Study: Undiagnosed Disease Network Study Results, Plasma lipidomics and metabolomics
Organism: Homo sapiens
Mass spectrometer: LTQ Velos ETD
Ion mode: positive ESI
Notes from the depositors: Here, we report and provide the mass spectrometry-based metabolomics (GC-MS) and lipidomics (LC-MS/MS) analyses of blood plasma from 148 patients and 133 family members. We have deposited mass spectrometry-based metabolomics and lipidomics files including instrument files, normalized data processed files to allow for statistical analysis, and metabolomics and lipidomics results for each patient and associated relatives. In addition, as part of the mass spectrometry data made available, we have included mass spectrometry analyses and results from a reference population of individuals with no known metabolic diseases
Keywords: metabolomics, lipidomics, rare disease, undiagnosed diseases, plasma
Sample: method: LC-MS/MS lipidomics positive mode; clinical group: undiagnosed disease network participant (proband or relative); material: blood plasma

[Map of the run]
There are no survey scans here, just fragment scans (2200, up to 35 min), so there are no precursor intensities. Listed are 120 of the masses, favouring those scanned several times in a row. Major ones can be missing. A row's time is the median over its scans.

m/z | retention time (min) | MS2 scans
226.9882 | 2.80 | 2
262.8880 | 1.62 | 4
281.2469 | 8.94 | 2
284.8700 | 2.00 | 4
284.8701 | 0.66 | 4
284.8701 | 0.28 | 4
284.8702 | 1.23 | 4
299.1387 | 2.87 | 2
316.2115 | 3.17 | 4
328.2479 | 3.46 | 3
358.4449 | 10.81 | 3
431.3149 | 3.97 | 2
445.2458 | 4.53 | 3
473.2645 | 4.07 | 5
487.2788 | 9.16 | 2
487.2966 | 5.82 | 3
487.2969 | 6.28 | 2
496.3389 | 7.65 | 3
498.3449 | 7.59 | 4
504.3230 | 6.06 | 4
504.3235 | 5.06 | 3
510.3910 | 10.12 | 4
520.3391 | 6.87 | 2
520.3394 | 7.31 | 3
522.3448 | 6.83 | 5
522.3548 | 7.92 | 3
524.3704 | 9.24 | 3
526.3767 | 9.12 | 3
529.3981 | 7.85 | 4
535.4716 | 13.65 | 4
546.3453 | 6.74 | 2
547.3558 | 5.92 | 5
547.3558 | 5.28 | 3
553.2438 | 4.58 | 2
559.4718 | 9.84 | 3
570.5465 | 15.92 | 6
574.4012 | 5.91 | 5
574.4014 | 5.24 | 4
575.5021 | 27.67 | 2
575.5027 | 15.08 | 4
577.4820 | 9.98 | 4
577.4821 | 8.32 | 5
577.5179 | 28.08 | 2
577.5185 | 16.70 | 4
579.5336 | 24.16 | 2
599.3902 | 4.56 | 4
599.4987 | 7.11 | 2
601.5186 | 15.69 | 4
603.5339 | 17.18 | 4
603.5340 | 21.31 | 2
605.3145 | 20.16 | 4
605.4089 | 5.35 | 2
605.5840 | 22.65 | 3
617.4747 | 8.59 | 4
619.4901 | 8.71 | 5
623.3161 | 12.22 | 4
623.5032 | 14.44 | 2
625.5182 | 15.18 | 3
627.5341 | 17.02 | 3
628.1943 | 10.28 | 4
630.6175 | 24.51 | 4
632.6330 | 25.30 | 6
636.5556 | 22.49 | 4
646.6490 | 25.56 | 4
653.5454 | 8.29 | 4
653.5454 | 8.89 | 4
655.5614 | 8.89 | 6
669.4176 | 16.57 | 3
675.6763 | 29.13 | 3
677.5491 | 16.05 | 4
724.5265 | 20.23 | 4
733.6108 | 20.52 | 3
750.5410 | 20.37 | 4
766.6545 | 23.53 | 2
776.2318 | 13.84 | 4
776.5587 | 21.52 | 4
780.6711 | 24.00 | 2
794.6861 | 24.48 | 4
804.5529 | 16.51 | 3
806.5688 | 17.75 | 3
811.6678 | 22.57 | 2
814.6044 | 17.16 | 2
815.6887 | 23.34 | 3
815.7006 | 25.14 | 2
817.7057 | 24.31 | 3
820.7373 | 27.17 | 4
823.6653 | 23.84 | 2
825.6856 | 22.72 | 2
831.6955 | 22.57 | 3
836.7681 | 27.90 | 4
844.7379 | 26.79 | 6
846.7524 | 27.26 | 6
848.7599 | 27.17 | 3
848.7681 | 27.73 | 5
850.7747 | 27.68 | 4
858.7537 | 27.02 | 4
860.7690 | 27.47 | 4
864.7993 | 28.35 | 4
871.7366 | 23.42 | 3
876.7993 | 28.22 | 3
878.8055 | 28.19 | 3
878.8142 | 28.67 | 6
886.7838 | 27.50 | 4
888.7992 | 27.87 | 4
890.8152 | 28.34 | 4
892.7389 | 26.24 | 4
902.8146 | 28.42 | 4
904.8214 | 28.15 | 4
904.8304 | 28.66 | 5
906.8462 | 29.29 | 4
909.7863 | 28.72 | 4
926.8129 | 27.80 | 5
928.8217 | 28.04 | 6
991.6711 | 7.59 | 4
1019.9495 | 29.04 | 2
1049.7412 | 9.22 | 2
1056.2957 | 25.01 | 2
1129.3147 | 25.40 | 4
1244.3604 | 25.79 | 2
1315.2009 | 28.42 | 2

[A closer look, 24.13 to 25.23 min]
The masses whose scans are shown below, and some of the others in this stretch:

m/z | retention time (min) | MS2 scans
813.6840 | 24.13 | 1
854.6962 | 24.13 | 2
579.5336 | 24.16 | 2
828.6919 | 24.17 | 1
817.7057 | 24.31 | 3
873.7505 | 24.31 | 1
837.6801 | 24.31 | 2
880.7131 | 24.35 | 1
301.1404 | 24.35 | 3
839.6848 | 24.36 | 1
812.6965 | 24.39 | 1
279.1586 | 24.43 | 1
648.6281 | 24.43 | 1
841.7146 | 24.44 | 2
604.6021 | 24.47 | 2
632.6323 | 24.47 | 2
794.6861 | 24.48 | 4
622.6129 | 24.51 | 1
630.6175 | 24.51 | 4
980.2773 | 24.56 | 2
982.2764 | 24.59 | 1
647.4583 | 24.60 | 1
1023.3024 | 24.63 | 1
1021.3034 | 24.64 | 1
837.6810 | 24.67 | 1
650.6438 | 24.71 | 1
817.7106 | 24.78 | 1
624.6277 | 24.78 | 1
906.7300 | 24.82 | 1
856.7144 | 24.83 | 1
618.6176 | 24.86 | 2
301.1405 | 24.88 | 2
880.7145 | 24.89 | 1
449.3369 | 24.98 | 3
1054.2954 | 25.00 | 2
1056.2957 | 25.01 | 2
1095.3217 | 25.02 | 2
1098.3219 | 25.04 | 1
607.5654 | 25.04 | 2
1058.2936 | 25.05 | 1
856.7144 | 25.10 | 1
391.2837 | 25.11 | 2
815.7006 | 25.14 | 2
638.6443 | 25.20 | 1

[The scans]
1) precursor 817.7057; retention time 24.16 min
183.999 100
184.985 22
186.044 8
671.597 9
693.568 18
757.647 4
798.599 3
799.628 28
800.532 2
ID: Tentative composition C47H96N2O6P+. The selected precursor is its M+2 isotope peak.

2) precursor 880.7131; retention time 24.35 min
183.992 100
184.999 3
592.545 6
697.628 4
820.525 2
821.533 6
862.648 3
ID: Tentative composition C52H99NO7P+. This scan alone may not settle the call.
Peaks: 183.992: C7H5O4P+• | 592.545: C34H75NO4P+

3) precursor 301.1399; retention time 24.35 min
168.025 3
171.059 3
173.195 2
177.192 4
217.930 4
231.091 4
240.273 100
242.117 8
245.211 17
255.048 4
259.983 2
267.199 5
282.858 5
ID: Tentative composition C16H22NaO4+. This ion alone may not settle the call. Some main peaks are unassigned, so the spectrum may be mixed.

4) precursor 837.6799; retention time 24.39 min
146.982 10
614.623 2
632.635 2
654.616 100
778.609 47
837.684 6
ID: Probably SM 42:1;O2, C47H95N2O6P, as [M+Na]+.
Peaks: 146.982: C2H5NaO4P+ | 778.609: C44H86NNaO6P+ loss of C3H9N | 837.684: C47H95N2NaO6P+ precursor

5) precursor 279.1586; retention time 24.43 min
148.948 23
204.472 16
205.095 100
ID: Tentative composition C16H23O4+. Some main peaks are unassigned, so the spectrum may be mixed.

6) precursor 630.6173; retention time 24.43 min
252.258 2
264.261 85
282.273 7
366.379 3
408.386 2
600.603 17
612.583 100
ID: Tentative composition C42H80NO2+.

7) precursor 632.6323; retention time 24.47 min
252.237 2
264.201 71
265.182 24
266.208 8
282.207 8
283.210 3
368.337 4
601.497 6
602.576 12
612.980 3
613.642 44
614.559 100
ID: The ion is C42H82NO2+. This scan alone may not settle the call. Some main peaks are unassigned, so the spectrum may be mixed.

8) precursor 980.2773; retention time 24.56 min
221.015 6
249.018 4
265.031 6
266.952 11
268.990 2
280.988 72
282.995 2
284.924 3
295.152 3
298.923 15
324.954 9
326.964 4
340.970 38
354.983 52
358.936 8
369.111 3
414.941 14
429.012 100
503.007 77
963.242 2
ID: Likely formula C45H51NO22 ([M+Na]+, ion C45H51NNaO22+). This scan alone may not settle the call.
Peaks: 265.031: C10H10NaO7+ | 429.012: C10H14NaO17+ | 503.007: C19H12NaO15+

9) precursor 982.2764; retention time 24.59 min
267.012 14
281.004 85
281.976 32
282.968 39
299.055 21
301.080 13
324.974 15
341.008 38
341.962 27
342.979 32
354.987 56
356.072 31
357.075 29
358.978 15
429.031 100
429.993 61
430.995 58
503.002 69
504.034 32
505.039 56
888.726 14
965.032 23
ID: Tentative composition C43H52NO25+. This scan alone may not settle the call.
Peaks: 299.055: C16H11O6+ | 301.080: C12H15NO8+• | 357.075: C22H13O5+ | 429.031: C16H13O14+ | 430.995: C11H11O18+ | 505.039: C25H13O12+

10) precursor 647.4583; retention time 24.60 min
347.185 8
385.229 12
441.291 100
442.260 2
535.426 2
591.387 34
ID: Likely formula C42H63O3P ([M+H]+, ion C42H64O3P+). Likely class: Benzene and substituted derivatives. This scan alone may not settle the call.
Ranked candidates for C42H63O3P [M+H]+: Irgafos 168, CC(C)(C)c1ccc(OP(Oc2ccc(C(C)(C)C)cc2C(C)(C)C)Oc2ccc(C(C)(C)C)cc2C(C)(C)C)c(C(C)(C)C)c1 0.27 | tris(3,5-ditert-butylphenyl) phosphite, CC(C)(C)c1cc(OP(Oc2cc(C(C)(C)C)cc(C(C)(C)C)c2)Oc2cc(C(C)(C)C)cc(C(C)(C)C)c2)cc(C(C)(C)C)c1 0.03 | something else 0.70

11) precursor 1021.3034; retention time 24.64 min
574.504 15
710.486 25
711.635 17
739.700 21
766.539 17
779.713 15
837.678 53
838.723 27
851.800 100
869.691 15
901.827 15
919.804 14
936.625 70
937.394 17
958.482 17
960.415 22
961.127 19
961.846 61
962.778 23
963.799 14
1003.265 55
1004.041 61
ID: Tentative composition C47H54N2NaO22+. This ion alone may not settle the call.

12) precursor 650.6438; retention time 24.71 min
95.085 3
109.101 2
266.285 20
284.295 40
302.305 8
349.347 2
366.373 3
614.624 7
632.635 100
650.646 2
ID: Tentatively the lipid Cer 42:1;O2 (C42H83NO3, [M+H]+).
Peaks: 266.285: C18H36N+ | 284.295: C18H38NO+ | 302.305: C18H40NO2+ | 614.624: C42H80NO+ loss of 2 H2O | 632.635: C42H82NO2+ loss of H2O | 650.646: C42H84NO3+ precursor

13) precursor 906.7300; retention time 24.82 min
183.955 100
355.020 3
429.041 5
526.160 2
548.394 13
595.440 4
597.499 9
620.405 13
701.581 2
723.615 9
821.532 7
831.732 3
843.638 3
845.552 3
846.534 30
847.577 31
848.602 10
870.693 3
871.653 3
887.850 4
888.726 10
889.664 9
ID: Tentative composition C54H101NO7P+. Likely class: Glycerophospholipids. This scan alone may not settle the call.
Peaks: 597.499: C36H70O4P+

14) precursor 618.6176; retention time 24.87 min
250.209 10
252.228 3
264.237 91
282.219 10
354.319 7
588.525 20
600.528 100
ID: The ion is C41H80NO2+. This scan alone may not settle the call. Some main peaks are unassigned, so the spectrum may be mixed.

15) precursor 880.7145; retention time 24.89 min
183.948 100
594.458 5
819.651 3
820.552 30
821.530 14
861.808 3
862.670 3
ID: Tentative composition C52H99NO7P+. This scan alone may not settle the call. Some main peaks are unassigned, so the spectrum may be mixed.

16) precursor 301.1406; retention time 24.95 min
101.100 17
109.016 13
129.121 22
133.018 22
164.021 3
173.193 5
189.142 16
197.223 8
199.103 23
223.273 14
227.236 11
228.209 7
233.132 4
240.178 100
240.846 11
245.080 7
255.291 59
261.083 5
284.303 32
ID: Tentative composition C16H22NaO4+. This scan alone may not settle the call. Some main peaks are unassigned, so the spectrum may be mixed.

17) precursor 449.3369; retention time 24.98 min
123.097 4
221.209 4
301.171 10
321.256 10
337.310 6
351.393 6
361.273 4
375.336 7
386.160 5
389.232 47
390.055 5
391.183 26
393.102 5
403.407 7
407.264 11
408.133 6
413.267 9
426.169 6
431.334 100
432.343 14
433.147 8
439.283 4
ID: Tentative composition C26H45N2O4+. Some main peaks are unassigned, so the spectrum may be mixed.

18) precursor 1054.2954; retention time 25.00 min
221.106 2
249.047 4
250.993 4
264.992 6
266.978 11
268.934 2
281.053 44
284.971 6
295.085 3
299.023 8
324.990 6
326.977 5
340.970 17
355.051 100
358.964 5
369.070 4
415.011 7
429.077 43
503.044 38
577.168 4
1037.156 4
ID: Reads as siloxane background ion. This scan alone may not settle the call.

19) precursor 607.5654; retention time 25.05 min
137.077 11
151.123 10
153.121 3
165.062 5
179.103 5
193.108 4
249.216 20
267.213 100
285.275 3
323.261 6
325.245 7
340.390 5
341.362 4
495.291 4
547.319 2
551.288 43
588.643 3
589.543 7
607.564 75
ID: Tentative composition C39H75O4+. This scan alone may not settle the call.

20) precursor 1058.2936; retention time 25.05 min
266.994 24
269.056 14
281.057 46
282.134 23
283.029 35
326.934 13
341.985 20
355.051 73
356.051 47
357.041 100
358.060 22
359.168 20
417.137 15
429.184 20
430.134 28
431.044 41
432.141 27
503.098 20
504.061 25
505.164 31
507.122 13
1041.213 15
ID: Reads as siloxane background ion. This scan alone may not settle the call.

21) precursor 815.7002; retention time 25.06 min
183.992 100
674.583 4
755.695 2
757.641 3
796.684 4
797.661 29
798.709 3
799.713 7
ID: Tentatively the lipid SM 42:1;O2 (C47H95N2O6P, [M+H]+). This scan alone may not settle the call.
Peaks: 183.992: C7H5O4P+•

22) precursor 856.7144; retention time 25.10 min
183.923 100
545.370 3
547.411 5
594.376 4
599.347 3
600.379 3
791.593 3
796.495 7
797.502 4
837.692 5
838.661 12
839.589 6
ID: Tentative composition C50H99NO7P+. This scan alone may not settle the call. Some main peaks are unassigned, so the spectrum may be mixed.

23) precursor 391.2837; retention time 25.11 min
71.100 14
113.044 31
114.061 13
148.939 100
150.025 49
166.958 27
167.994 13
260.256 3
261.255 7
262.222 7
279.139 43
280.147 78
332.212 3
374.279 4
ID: The ion is C24H39O4+. This scan alone may not settle the call. Some main peaks are unassigned, so the spectrum may be mixed.

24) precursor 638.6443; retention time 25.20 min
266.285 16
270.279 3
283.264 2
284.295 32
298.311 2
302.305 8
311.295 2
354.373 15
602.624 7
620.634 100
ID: Probably Cer 41:0;O2, C41H83NO3, as [M+H]+.
Peaks: 266.285: C18H36N+ | 284.295: C18H38NO+ | 302.305: C18H40NO2+ | 354.373: C23H48NO+ | 602.624: C41H80NO+ loss of 2 H2O | 620.634: C41H82NO2+ loss of H2O

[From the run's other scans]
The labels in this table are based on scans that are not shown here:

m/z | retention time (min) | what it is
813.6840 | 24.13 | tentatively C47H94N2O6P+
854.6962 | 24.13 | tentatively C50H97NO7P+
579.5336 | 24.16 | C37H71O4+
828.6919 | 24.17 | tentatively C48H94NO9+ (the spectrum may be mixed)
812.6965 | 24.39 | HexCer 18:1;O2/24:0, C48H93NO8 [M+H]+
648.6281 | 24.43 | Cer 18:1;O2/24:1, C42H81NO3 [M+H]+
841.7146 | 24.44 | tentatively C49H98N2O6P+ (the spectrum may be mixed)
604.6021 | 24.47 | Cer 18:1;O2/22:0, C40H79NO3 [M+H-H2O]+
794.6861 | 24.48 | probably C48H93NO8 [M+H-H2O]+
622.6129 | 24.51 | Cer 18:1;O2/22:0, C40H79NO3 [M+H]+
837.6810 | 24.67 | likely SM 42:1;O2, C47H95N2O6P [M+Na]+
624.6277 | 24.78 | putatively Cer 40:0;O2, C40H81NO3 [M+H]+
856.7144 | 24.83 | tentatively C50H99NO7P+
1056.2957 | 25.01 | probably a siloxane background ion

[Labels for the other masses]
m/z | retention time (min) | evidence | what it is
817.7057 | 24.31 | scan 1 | perhaps an isotope peak of C47H96N2O6P+
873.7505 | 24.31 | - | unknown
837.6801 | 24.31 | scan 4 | likely SM 42:1;O2, C47H95N2O6P [M+Na]+
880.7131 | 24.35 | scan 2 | tentatively C52H99NO7P+
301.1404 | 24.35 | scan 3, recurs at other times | tentatively C16H22NaO4+ (the spectrum may be mixed) (perhaps background, or a peak's tail)
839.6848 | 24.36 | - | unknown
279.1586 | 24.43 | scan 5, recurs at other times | tentatively C16H23O4+ (the spectrum may be mixed) (perhaps background, or a peak's tail)
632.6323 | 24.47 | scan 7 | probably C42H82NO2+ (the spectrum may be mixed)
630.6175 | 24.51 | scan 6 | tentatively C42H80NO2+
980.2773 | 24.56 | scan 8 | probably C45H51NO22 [M+Na]+
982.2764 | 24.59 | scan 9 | tentatively C43H52NO25+
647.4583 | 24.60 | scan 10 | probably C42H63O3P [M+H]+
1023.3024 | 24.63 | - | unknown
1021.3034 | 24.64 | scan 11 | tentatively C47H54N2NaO22+
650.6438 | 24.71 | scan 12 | tentatively Cer 42:1;O2, C42H83NO3 [M+H]+
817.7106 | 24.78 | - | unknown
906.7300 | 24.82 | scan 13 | tentatively C54H101NO7P+
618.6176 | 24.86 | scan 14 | probably C41H80NO2+ (the spectrum may be mixed)
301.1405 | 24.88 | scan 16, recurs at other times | tentatively C16H22NaO4+ (the spectrum may be mixed) (perhaps background, or a peak's tail)
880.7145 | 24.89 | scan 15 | tentatively C52H99NO7P+ (the spectrum may be mixed)
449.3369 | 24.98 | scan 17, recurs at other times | tentatively C26H45N2O4+ (the spectrum may be mixed) (perhaps background, or a peak's tail)
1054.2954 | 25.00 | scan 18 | probably a siloxane background ion
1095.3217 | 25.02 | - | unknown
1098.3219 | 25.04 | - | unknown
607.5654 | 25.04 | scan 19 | tentatively C39H75O4+
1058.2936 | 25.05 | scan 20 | probably a siloxane background ion
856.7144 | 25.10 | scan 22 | tentatively C50H99NO7P+ (the spectrum may be mixed)
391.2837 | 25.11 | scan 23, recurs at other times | probably C24H39O4+ (the spectrum may be mixed) (perhaps background, or a peak's tail)
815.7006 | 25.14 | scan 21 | tentatively SM 42:1;O2, C47H95N2O6P [M+H]+
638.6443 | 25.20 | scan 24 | likely Cer 41:0;O2, C41H83NO3 [M+H]+